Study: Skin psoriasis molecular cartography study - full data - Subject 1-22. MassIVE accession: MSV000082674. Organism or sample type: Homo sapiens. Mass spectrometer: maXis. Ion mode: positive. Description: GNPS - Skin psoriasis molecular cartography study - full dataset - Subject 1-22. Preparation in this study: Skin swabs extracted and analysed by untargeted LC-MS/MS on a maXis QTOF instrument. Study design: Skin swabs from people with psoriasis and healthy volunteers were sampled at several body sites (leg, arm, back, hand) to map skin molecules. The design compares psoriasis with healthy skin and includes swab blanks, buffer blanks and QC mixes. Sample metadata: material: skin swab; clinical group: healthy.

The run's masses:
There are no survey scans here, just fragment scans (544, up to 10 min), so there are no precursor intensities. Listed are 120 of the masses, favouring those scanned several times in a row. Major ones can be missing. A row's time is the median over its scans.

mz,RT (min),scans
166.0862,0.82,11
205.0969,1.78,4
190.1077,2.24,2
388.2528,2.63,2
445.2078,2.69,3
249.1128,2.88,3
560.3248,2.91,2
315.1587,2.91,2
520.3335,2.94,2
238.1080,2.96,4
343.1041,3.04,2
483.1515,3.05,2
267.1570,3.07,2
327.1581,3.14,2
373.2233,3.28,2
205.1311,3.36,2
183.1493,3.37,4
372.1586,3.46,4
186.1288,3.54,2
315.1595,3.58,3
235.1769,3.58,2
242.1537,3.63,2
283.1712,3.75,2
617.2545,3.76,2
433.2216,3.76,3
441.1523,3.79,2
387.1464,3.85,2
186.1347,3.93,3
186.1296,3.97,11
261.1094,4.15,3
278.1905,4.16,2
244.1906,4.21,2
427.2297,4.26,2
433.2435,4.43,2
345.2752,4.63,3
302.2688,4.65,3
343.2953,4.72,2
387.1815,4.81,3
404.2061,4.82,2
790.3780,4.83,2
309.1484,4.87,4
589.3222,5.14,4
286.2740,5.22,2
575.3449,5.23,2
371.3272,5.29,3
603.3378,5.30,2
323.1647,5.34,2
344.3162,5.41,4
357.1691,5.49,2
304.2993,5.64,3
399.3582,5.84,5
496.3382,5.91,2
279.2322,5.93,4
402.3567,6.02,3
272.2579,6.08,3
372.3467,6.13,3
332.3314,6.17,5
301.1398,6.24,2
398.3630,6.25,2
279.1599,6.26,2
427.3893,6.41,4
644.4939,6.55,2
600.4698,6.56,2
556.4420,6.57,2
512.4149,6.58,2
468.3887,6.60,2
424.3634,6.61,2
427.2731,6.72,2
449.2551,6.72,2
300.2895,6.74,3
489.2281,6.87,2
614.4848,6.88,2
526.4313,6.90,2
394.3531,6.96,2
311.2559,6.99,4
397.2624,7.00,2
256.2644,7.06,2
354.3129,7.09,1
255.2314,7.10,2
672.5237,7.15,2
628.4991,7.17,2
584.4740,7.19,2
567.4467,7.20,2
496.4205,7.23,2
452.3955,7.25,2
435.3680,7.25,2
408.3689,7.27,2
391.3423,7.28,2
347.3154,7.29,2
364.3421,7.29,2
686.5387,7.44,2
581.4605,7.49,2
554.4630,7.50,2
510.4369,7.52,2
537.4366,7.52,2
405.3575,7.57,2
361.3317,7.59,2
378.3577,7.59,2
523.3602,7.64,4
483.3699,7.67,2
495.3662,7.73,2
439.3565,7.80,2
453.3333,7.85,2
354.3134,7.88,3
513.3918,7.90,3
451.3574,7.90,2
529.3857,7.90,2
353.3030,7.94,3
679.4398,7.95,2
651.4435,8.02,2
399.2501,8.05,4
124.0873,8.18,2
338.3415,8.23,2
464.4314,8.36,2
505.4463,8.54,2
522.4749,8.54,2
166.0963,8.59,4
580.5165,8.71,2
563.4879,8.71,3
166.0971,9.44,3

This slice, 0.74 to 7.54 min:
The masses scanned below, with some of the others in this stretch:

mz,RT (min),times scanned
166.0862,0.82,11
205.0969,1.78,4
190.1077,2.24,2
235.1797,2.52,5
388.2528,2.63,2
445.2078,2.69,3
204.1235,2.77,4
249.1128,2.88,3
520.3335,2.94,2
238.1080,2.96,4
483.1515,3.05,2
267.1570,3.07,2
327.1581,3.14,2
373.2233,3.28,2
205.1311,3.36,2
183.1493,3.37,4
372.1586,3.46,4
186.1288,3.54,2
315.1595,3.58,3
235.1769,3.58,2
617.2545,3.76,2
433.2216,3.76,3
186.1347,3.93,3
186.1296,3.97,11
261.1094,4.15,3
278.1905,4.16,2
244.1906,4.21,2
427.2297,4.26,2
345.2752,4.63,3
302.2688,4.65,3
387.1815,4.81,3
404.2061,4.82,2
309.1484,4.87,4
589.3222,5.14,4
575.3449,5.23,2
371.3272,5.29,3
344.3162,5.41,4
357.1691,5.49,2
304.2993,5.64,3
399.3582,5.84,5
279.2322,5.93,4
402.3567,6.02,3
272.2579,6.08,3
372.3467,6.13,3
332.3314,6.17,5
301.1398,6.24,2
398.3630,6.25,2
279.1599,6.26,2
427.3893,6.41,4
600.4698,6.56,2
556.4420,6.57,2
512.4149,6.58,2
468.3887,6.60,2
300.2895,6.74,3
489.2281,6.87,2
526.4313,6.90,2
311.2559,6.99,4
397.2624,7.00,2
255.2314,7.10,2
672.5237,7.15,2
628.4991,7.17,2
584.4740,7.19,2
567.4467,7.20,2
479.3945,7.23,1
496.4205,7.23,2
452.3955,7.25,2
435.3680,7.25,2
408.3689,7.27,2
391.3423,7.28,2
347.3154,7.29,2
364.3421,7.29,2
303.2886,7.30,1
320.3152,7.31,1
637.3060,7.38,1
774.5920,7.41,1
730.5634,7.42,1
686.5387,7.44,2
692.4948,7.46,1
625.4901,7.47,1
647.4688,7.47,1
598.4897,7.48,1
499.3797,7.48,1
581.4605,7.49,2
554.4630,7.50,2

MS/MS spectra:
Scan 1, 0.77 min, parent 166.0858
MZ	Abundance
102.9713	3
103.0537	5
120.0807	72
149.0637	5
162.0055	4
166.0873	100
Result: [M+H]+ of C9H11NO2, probably Phenylalanine, NC(Cc1ccccc1)C(=O)O. A better scan would help confirm this.
Peak formulas, by exact mass:
166.0873 = precursor
120.0807 = C8H10N+ phenylalanine immonium
103.0537 = C8H7+ (loss of CH5NO2)
Structure candidates for C9H11NO2 [M+H]+, most likely first:
Phenylalanine, NC(Cc1ccccc1)C(=O)O 0.76
none of these 0.24

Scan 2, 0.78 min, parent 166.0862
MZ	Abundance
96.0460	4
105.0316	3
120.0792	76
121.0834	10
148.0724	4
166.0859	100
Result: Tentative composition C9H12NO2+. A better scan would help confirm this.

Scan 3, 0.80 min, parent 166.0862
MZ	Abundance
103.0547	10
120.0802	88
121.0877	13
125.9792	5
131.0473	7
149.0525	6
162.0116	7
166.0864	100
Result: [M+H]+ of C9H11NO2, probably Phenylalanine, NC(Cc1ccccc1)C(=O)O.
Peak formulas, by exact mass:
166.0864 = precursor
121.0877 = C8H11N+•
120.0802 = C8H10N+ phenylalanine immonium
103.0547 = C8H7+ (loss of CH5NO2)
Structure candidates for C9H11NO2 [M+H]+, most likely first:
Phenylalanine, NC(Cc1ccccc1)C(=O)O 0.73
none of these 0.27

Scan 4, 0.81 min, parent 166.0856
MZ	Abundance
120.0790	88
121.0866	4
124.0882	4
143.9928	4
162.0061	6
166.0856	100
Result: Tentative composition C9H12NO2+. A better scan would help confirm this.

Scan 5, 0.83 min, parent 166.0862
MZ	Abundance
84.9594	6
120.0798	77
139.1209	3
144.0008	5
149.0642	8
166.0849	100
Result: [M+H]+ of C9H11NO2, probably Phenylalanine, NC(Cc1ccccc1)C(=O)O. A better scan would help confirm this.
Peak formulas, by exact mass:
166.0849 = precursor
120.0798 = C8H10N+ phenylalanine immonium
Structure candidates for C9H11NO2 [M+H]+, most likely first:
Phenylalanine, NC(Cc1ccccc1)C(=O)O 0.83
none of these 0.17

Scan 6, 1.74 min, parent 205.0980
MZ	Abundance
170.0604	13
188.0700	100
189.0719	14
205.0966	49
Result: [M+H]+ of C11H12N2O2, probably Tryptophan, NC(Cc1c[nH]c2ccccc12)C(=O)O.
Peak formulas, by exact mass:
205.0966 = precursor
188.0700 = C11H10NO2+ (loss of NH3)
170.0604 = C11H8NO+ (loss of H2O + NH3)
Structure candidates for C11H12N2O2 [M+H]+, most likely first:
Tryptophan, NC(Cc1c[nH]c2ccccc12)C(=O)O 0.78
none of these 0.22

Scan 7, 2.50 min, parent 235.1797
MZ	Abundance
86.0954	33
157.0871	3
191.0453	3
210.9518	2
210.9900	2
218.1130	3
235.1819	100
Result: Ion C14H23N2O+, likely [M+H]+ of C14H22N2O; structure open. Likely class: Benzene and substituted derivatives.
Peak formulas, by exact mass:
235.1819 = precursor
86.0954 = C5H12N+

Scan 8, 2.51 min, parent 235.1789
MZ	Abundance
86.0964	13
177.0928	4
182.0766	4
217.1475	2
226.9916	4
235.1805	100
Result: Tentative composition C14H23N2O+.
Peak formulas, by exact mass:
235.1805 = precursor
217.1475 = C14H19NO+•
86.0964 = C5H12N+

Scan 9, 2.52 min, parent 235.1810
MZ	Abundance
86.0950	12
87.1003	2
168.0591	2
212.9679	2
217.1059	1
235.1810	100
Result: Composition C14H23N2O+; not identified further. A better scan would help confirm this.

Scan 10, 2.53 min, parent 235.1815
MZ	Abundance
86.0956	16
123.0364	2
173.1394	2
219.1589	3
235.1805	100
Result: Tentative composition C14H23N2O+.
Peak formulas, by exact mass:
235.1805 = precursor
86.0956 = C5H12N+

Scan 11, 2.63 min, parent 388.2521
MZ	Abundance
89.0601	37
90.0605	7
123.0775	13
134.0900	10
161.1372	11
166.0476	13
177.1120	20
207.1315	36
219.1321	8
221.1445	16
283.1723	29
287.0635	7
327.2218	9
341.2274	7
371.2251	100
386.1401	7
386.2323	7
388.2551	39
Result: [M+NH4]+ of C16H34O9, probably Octaethylene glycol, OCCOCCOCCOCCOCCOCCOCCOCCO. Likely class: Organooxygen compounds. A better scan would help confirm this.
Peak formulas, by exact mass:
388.2551 = precursor
371.2251 = C16H35O9+ (loss of NH3)
177.1120 = C8H17O4+ (*CCOCCOCCOCCO)
89.0601 = C4H9O2+ (*CCOCCO)
Structure candidates for C16H34O9 [M+NH4]+, most likely first:
Octaethylene glycol, OCCOCCOCCOCCOCCOCCOCCOCCO 0.84
none of these 0.16

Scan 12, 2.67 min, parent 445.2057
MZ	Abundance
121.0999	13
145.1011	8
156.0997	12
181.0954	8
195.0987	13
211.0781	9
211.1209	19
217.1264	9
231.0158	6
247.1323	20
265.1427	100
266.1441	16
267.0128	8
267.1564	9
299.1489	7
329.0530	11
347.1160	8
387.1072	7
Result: [M+H]+ of C21H32O10; probably dihydrophaseic acid 4-O-glucoside, CC(C=CC1(O)C2(C)COC1(C)CC(OC1OC(CO)C(O)C(O)C1O)C2)=CC(=O)O or a near isomer.
Peak formulas, by exact mass:
299.1489 = C15H23O6+
265.1427 = C15H21O4+
247.1323 = C15H19O3+
145.1011 = C11H13+
121.0999 = C9H13+

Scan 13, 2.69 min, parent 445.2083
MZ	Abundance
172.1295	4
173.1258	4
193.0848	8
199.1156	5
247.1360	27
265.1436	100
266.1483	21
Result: [M+H]+ of C21H32O10; a weak lead is dihydrophaseic acid 4-O-glucoside, CC(C=CC1(O)C2(C)COC1(C)CC(OC1OC(CO)C(O)C(O)C1O)C2)=CC(=O)O or something close to it. A better scan would help confirm this.
Peak formulas, by exact mass:
265.1436 = C15H21O4+
193.0848 = C11H13O3+
Structure candidates for C21H32O10 [M+H]+, most likely first:
dihydrophaseic acid 4-O-glucoside, CC(C=CC1(O)C2(C)COC1(C)CC(OC1OC(CO)C(O)C(O)C1O)C2)=CC(=O)O 0.47
none of these 0.53

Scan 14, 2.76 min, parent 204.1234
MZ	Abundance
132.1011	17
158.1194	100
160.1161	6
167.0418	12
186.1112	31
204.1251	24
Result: Composition C9H18NO4+; not identified further.

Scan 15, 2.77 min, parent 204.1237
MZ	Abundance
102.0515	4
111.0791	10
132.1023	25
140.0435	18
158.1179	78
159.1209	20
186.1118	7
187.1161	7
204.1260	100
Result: Losses from the precursor: CH2O2 to 158.1179. Tentative formulas, best first: C9H18NO4+, score 0.96. If right, neutral C9H17NO4, [M+H]+. If C9H18NO4+: assigned product ions: 186.1118 C9H16NO3+, 158.1179 C8H16NO2+, 132.1023 C6H14NO2+, 111.0791 C7H11O+. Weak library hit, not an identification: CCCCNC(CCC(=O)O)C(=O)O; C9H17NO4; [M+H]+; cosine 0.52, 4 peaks.

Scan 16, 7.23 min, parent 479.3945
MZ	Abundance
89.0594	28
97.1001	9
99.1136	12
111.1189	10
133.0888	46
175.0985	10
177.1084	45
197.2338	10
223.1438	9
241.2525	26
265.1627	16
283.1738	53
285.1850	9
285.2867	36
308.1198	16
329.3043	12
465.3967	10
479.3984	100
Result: By mass alone: 97.1001 C7H13+, 89.0594 C4H9O2+. Commonly read as 89.0594 (polyethylene glycol unit), though other structures fit. Formula: undetermined. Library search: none.

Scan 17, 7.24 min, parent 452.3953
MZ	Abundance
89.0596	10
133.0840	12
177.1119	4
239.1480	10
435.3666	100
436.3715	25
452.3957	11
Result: [M+NH4]+ of C24H50O6; a weak lead is CCCCCCCCCCCCCCOCCOCCOCCOCCOCCO or something close to it. Likely class: Organooxygen compounds.
Peak formulas, by exact mass:
452.3957 = precursor
435.3666 = C24H51O6+ (loss of NH3)
239.1480 = C10H23O6+

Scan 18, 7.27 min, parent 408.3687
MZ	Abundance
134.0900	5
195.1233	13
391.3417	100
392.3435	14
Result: Ion C22H50NO5+, likely [M+NH4]+ of C22H46O5; structure open. A better scan would help confirm this.
Peak formulas, by exact mass:
391.3417 = C22H47O5+ (loss of NH3)
195.1233 = C8H19O5+
Structure candidates for C22H46O5 [M+NH4]+, most likely first:
2-[2-[2-(2-tetradecoxyethoxy)ethoxy]ethoxy]ethanol, CCCCCCCCCCCCCCOCCOCCOCCOCCO 0.33
none of these 0.67

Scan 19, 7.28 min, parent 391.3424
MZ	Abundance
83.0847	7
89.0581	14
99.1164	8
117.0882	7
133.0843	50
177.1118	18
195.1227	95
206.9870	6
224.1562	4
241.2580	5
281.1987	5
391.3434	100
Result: Elutes with scan 18, and together they fit one molecule, C22H46O5, as [M+NH4]+ there and [M+H]+ here. That would make the ion C22H47O5+.
Peak formulas, by exact mass:
391.3434 = precursor
195.1227 = C8H19O5+
99.1164 = C7H15+
83.0847 = C6H11+
Structure candidates for C22H46O5 [M+H]+, most likely first:
2-[2-[2-(2-tetradecoxyethoxy)ethoxy]ethoxy]ethanol, CCCCCCCCCCCCCCOCCOCCOCCOCCO 0.47
none of these 0.53

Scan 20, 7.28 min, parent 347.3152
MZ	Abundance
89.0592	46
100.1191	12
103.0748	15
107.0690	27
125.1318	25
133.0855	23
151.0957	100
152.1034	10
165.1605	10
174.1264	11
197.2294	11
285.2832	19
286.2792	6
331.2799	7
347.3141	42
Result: [M+H]+ of C20H42O4; a weak lead is 2-[2-(2-tetradecoxyethoxy)ethoxy]ethanol, CCCCCCCCCCCCCCOCCOCCOCCO or something close to it. Likely class: Organooxygen compounds.
Peak formulas, by exact mass:
347.3141 = precursor
151.0957 = C6H15O4+
125.1318 = C9H17+
107.0690 = C4H11O3+
103.0748 = C5H11O2+

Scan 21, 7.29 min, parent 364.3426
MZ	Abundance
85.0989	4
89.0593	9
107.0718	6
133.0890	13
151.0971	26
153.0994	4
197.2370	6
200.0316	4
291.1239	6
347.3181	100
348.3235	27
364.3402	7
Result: Comes out with scan 20, and the two masses fit one molecule, C20H42O4, as [M+H]+ there and [M+NH4]+ here. The ion is then C20H46NO4+.

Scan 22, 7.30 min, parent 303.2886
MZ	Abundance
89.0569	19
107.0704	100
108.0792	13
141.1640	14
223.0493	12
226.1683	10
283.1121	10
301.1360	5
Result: Tentative composition C18H39O3+.
Peak formulas, by exact mass:
141.1640 = C10H21+
107.0704 = C4H11O3+
Structure candidates for C18H38O3 [M+H]+, most likely first:
2-(2-tetradecoxyethoxy)ethanol, CCCCCCCCCCCCCCOCCOCCO 0.20
2-(2-tetradecan-7-yloxyethoxy)ethanol, CCCCCCCC(CCCCCC)OCCOCCO 0.05
2-(2-tetradecan-4-yloxyethoxy)ethanol, CCCCCCCCCCC(CCC)OCCOCCO 0.03
none of these 0.72

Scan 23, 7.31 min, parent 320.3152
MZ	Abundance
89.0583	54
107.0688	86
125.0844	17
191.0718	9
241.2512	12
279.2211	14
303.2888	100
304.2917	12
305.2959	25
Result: Tentative composition C18H42NO3+. A better scan would help confirm this.

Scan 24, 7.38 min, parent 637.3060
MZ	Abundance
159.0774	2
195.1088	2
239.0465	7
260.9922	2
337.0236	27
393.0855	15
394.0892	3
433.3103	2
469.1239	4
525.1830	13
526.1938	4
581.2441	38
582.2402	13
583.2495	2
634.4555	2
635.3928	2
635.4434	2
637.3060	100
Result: Tentative composition C33H51O8P2+.
Peak formulas, by exact mass:
637.3060 = precursor
581.2441 = C29H43O8P2+ (loss of C4H8)
525.1830 = C25H35O8P2+
393.0855 = C15H23O8P2+
260.9922 = C5H11O8P2+
239.0465 = C11H12O4P+
Structure candidates for C33H50O8P2 [M+H]+, most likely first:
CC(C)(C)c1ccc(OP2(=O)OCC3(CO2)COP(=O)(Oc2ccc(C(C)(C)C)cc2C(C)(C)C)OC3)c(C(C)(C)C)c1 0.47
none of these 0.53

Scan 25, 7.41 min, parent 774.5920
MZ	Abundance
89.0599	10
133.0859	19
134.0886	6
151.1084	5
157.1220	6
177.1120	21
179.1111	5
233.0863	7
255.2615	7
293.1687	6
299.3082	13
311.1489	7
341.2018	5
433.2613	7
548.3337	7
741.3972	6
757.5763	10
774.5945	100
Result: Tentative composition C39H84NO13+. A better scan would help confirm this.

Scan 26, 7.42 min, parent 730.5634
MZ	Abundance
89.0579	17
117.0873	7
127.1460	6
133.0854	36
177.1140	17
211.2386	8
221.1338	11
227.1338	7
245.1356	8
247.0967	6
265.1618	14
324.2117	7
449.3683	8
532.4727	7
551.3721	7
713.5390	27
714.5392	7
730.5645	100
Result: Tentative composition C37H80NO12+. A better scan would help confirm this.

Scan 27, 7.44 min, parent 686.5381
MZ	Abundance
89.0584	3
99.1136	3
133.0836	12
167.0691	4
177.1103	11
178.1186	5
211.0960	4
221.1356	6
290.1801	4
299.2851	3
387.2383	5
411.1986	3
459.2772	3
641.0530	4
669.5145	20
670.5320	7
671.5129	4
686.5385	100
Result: Tentative composition C35H76NO11+. A better scan would help confirm this.

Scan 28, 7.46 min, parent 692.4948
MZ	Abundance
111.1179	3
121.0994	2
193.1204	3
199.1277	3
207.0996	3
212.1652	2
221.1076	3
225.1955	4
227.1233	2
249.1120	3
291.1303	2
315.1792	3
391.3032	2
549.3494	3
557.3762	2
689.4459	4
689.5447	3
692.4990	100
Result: Tentative composition C34H71NNaO11+. Another ion of the same compound would help confirm this.

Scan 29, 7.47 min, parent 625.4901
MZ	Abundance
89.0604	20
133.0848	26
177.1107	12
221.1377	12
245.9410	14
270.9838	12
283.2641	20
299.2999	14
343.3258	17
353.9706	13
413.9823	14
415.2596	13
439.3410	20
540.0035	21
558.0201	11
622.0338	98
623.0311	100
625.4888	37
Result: Tentative composition C33H69O10+. Another ion of the same compound would help confirm this. Some main peaks are unassigned, so the spectrum may be mixed.

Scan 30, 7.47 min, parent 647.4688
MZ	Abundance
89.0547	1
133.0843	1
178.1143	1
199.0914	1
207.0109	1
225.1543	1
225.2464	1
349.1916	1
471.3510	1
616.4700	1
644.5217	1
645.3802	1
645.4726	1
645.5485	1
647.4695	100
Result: Tentative composition C33H68NaO10+. Another ion of the same compound would help confirm this.

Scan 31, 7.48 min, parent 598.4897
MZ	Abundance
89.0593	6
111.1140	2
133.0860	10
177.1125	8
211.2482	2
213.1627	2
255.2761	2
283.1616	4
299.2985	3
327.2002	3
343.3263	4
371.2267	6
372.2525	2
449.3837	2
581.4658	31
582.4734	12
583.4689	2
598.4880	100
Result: Ion C31H68NO9+, likely [M+NH4]+ of C31H64O9; structure open.
Peak formulas, by exact mass:
598.4880 = precursor
581.4658 = C31H65O9+ (loss of NH3)
449.3837 = C25H53O6+
371.2267 = C16H35O9+
327.2002 = C14H31O8+
213.1627 = C16H21+
Structure candidates for C31H64O9 [M+NH4]+, most likely first:
CCCCCCCCCCCCCCCOCCOCCOCCOCCOCCOCCOCCOCCO 0.51
none of these 0.49

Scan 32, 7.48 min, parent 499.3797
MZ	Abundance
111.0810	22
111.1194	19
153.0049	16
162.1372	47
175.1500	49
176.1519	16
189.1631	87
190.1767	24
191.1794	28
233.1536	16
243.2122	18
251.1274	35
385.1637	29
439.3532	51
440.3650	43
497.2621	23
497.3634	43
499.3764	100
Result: Tentative composition C32H51O4+.

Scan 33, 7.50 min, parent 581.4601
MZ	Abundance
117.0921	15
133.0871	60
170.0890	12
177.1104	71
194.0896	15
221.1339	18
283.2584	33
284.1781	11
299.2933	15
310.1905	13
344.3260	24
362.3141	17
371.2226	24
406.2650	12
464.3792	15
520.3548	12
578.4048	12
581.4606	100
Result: Elutes with scan 31, and together they fit one molecule, C31H64O9, as [M+NH4]+ there and [M+H]+ here. That would make the ion C31H65O9+.

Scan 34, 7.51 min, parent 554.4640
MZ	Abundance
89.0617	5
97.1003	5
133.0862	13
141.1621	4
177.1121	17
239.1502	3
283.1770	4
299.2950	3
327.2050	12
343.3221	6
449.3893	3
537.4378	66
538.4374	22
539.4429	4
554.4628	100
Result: [M+NH4]+ of C29H60O8; a weak lead is CCCCCCCCCCCCCCCOCCOCCOCCOCCOCCOCCOCCO or something close to it. Likely class: Organooxygen compounds.
Peak formulas, by exact mass:
554.4628 = precursor
537.4378 = C29H61O8+ (loss of NH3)
299.2950 = C19H39O2+
239.1502 = C10H23O6+
97.1003 = C7H13+

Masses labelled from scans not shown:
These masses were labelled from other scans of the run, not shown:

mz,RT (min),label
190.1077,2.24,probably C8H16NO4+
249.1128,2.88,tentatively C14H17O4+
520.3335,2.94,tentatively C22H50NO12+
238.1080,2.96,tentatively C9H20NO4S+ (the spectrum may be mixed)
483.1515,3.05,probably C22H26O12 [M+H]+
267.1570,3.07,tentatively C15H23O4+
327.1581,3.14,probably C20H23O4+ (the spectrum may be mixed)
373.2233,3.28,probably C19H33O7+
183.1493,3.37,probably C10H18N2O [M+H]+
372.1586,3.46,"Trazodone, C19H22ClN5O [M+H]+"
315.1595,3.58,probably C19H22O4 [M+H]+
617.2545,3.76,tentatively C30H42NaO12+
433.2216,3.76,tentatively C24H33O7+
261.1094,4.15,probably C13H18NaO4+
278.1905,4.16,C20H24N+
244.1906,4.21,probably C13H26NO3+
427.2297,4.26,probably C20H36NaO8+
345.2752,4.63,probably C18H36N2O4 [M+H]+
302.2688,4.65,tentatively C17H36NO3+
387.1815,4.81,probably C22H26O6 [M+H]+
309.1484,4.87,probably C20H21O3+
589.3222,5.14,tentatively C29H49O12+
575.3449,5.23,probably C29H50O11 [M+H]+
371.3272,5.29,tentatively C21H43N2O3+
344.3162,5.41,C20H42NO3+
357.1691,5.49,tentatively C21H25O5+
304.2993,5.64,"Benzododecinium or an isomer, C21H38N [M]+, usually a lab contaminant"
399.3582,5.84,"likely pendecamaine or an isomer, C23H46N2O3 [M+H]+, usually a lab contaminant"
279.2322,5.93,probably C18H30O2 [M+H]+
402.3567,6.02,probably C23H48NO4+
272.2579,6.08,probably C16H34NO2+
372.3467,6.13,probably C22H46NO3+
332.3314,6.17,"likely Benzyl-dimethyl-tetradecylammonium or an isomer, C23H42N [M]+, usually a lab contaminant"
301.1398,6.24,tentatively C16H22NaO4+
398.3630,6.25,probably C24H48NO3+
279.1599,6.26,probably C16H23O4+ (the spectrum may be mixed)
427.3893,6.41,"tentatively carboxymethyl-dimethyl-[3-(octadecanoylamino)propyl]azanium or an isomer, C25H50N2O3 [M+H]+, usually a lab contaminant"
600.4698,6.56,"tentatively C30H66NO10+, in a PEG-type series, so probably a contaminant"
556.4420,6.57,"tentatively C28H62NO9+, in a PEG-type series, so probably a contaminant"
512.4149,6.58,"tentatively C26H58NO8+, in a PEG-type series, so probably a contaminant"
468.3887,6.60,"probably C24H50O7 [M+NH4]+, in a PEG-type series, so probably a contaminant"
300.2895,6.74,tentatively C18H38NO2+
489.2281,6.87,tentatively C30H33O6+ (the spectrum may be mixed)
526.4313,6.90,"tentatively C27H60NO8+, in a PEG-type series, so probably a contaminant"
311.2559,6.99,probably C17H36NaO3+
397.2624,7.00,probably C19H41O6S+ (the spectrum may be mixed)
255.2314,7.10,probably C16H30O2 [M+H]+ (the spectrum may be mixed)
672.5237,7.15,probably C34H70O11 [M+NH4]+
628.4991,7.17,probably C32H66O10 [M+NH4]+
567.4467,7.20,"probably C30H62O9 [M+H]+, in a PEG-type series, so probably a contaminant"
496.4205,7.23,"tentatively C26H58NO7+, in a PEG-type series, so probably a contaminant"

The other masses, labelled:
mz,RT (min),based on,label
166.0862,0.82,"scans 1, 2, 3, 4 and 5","likely Phenylalanine, C9H11NO2 [M+H]+"
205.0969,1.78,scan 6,"likely Tryptophan, C11H12N2O2 [M+H]+"
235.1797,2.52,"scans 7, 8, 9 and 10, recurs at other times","probably C14H22N2O [M+H]+ (perhaps background, or a peak's tail)"
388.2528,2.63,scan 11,"likely Octaethylene glycol, C16H34O9 [M+NH4]+, usually a lab contaminant"
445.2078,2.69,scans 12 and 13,"likely dihydrophaseic acid 4-O-glucoside or an isomer, C21H32O10 [M+H]+"
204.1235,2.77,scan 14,probably C9H18NO4+
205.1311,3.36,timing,probably [M+Na]+ of the molecule that gives 183.1493 (C10H18N2O)
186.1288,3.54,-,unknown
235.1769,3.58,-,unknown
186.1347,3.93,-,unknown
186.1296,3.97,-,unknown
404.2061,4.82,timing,probably [M+NH4]+ of the molecule that gives 387.1815 (C22H26O6)
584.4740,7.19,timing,"probably [M+NH4]+ of the molecule that gives 567.4467 (C30H62O9), in a PEG-type series, so probably a contaminant"
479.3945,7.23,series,"probably an ethoxylated polymer, in a series with steps of C2H4O"
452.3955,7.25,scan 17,"tentatively CCCCCCCCCCCCCCOCCOCCOCCOCCOCCO or an isomer, C24H50O6 [M+NH4]+, usually a lab contaminant"
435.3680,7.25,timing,"probably [M+H]+ of the molecule that gives 452.3955 (tentatively CCCCCCCCCCCCCCOCCOCCOCCOCCOCCO or an isomer), usually a lab contaminant"
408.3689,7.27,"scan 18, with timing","probably [M+NH4]+ of the molecule that gives 391.3423 (C22H46O5), in a PEG-type series, so probably a contaminant"
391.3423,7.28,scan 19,"probably C22H46O5 [M+H]+, in a PEG-type series, so probably a contaminant"
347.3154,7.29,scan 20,"tentatively 2-[2-(2-tetradecoxyethoxy)ethoxy]ethanol or an isomer, C20H42O4 [M+H]+, usually a lab contaminant"
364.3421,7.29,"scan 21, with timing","probably [M+NH4]+ of the molecule that gives 347.3154 (tentatively 2-[2-(2-tetradecoxyethoxy)ethoxy]ethanol or an isomer), usually a lab contaminant"
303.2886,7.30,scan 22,"tentatively C18H39O3+, in a PEG-type series, so probably a contaminant"
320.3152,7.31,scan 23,"tentatively C18H42NO3+, in a PEG-type series, so probably a contaminant"
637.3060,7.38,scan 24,tentatively C33H51O8P2+
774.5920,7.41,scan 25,"tentatively C39H84NO13+, in a PEG-type series, so probably a contaminant"
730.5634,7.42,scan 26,"tentatively C37H80NO12+, in a PEG-type series, so probably a contaminant"
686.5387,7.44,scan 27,"tentatively C35H76NO11+, in a PEG-type series, so probably a contaminant"
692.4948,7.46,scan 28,tentatively C34H71NNaO11+
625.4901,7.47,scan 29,"tentatively C33H69O10+ (the spectrum may be mixed), in a PEG-type series, so probably a contaminant"
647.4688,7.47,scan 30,tentatively C33H68NaO10+
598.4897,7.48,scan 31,"probably C31H64O9 [M+NH4]+, in a PEG-type series, so probably a contaminant"
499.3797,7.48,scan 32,tentatively C32H51O4+
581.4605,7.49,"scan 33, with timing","probably [M+H]+ of the molecule that gives 598.4897 (C31H64O9), in a PEG-type series, so probably a contaminant"
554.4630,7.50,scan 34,"tentatively CCCCCCCCCCCCCCCOCCOCCOCCOCCOCCOCCOCCO or an isomer, C29H60O8 [M+NH4]+, usually a lab contaminant"

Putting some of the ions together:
- At 3.37 min, 2 masses probably come from one molecule, C10H18N2O: 183.1493 [M+H]+ and 205.1311 [M+Na]+.
- At 4.81 min, 2 masses probably come from one molecule, C22H26O6: 387.1815 [M+H]+ and 404.2061 [M+NH4]+.
- At 7.20 min, 2 masses probably come from one molecule, C30H62O9, in a PEG-type series, so probably a contaminant: 567.4467 [M+H]+ and 584.4740 [M+NH4]+.
- At 7.25 min, 2 masses probably come from one molecule, tentatively CCCCCCCCCCCCCCOCCOCCOCCOCCOCCO or an isomer (C24H50O6), usually a lab contaminant: 452.3955 [M+NH4]+ and 435.3680 [M+H]+.
- At 7.28 min, 2 masses probably come from one molecule, C22H46O5, in a PEG-type series, so probably a contaminant: 391.3423 [M+H]+ and 408.3689 [M+NH4]+.
- At 7.29 min, 2 masses probably come from one molecule, tentatively 2-[2-(2-tetradecoxyethoxy)ethoxy]ethanol or an isomer (C20H42O4), usually a lab contaminant: 347.3154 [M+H]+ and 364.3421 [M+NH4]+.
- At 7.48 min, 2 masses probably come from one molecule, C31H64O9, in a PEG-type series, so probably a contaminant: 598.4897 [M+NH4]+ and 581.4605 [M+H]+.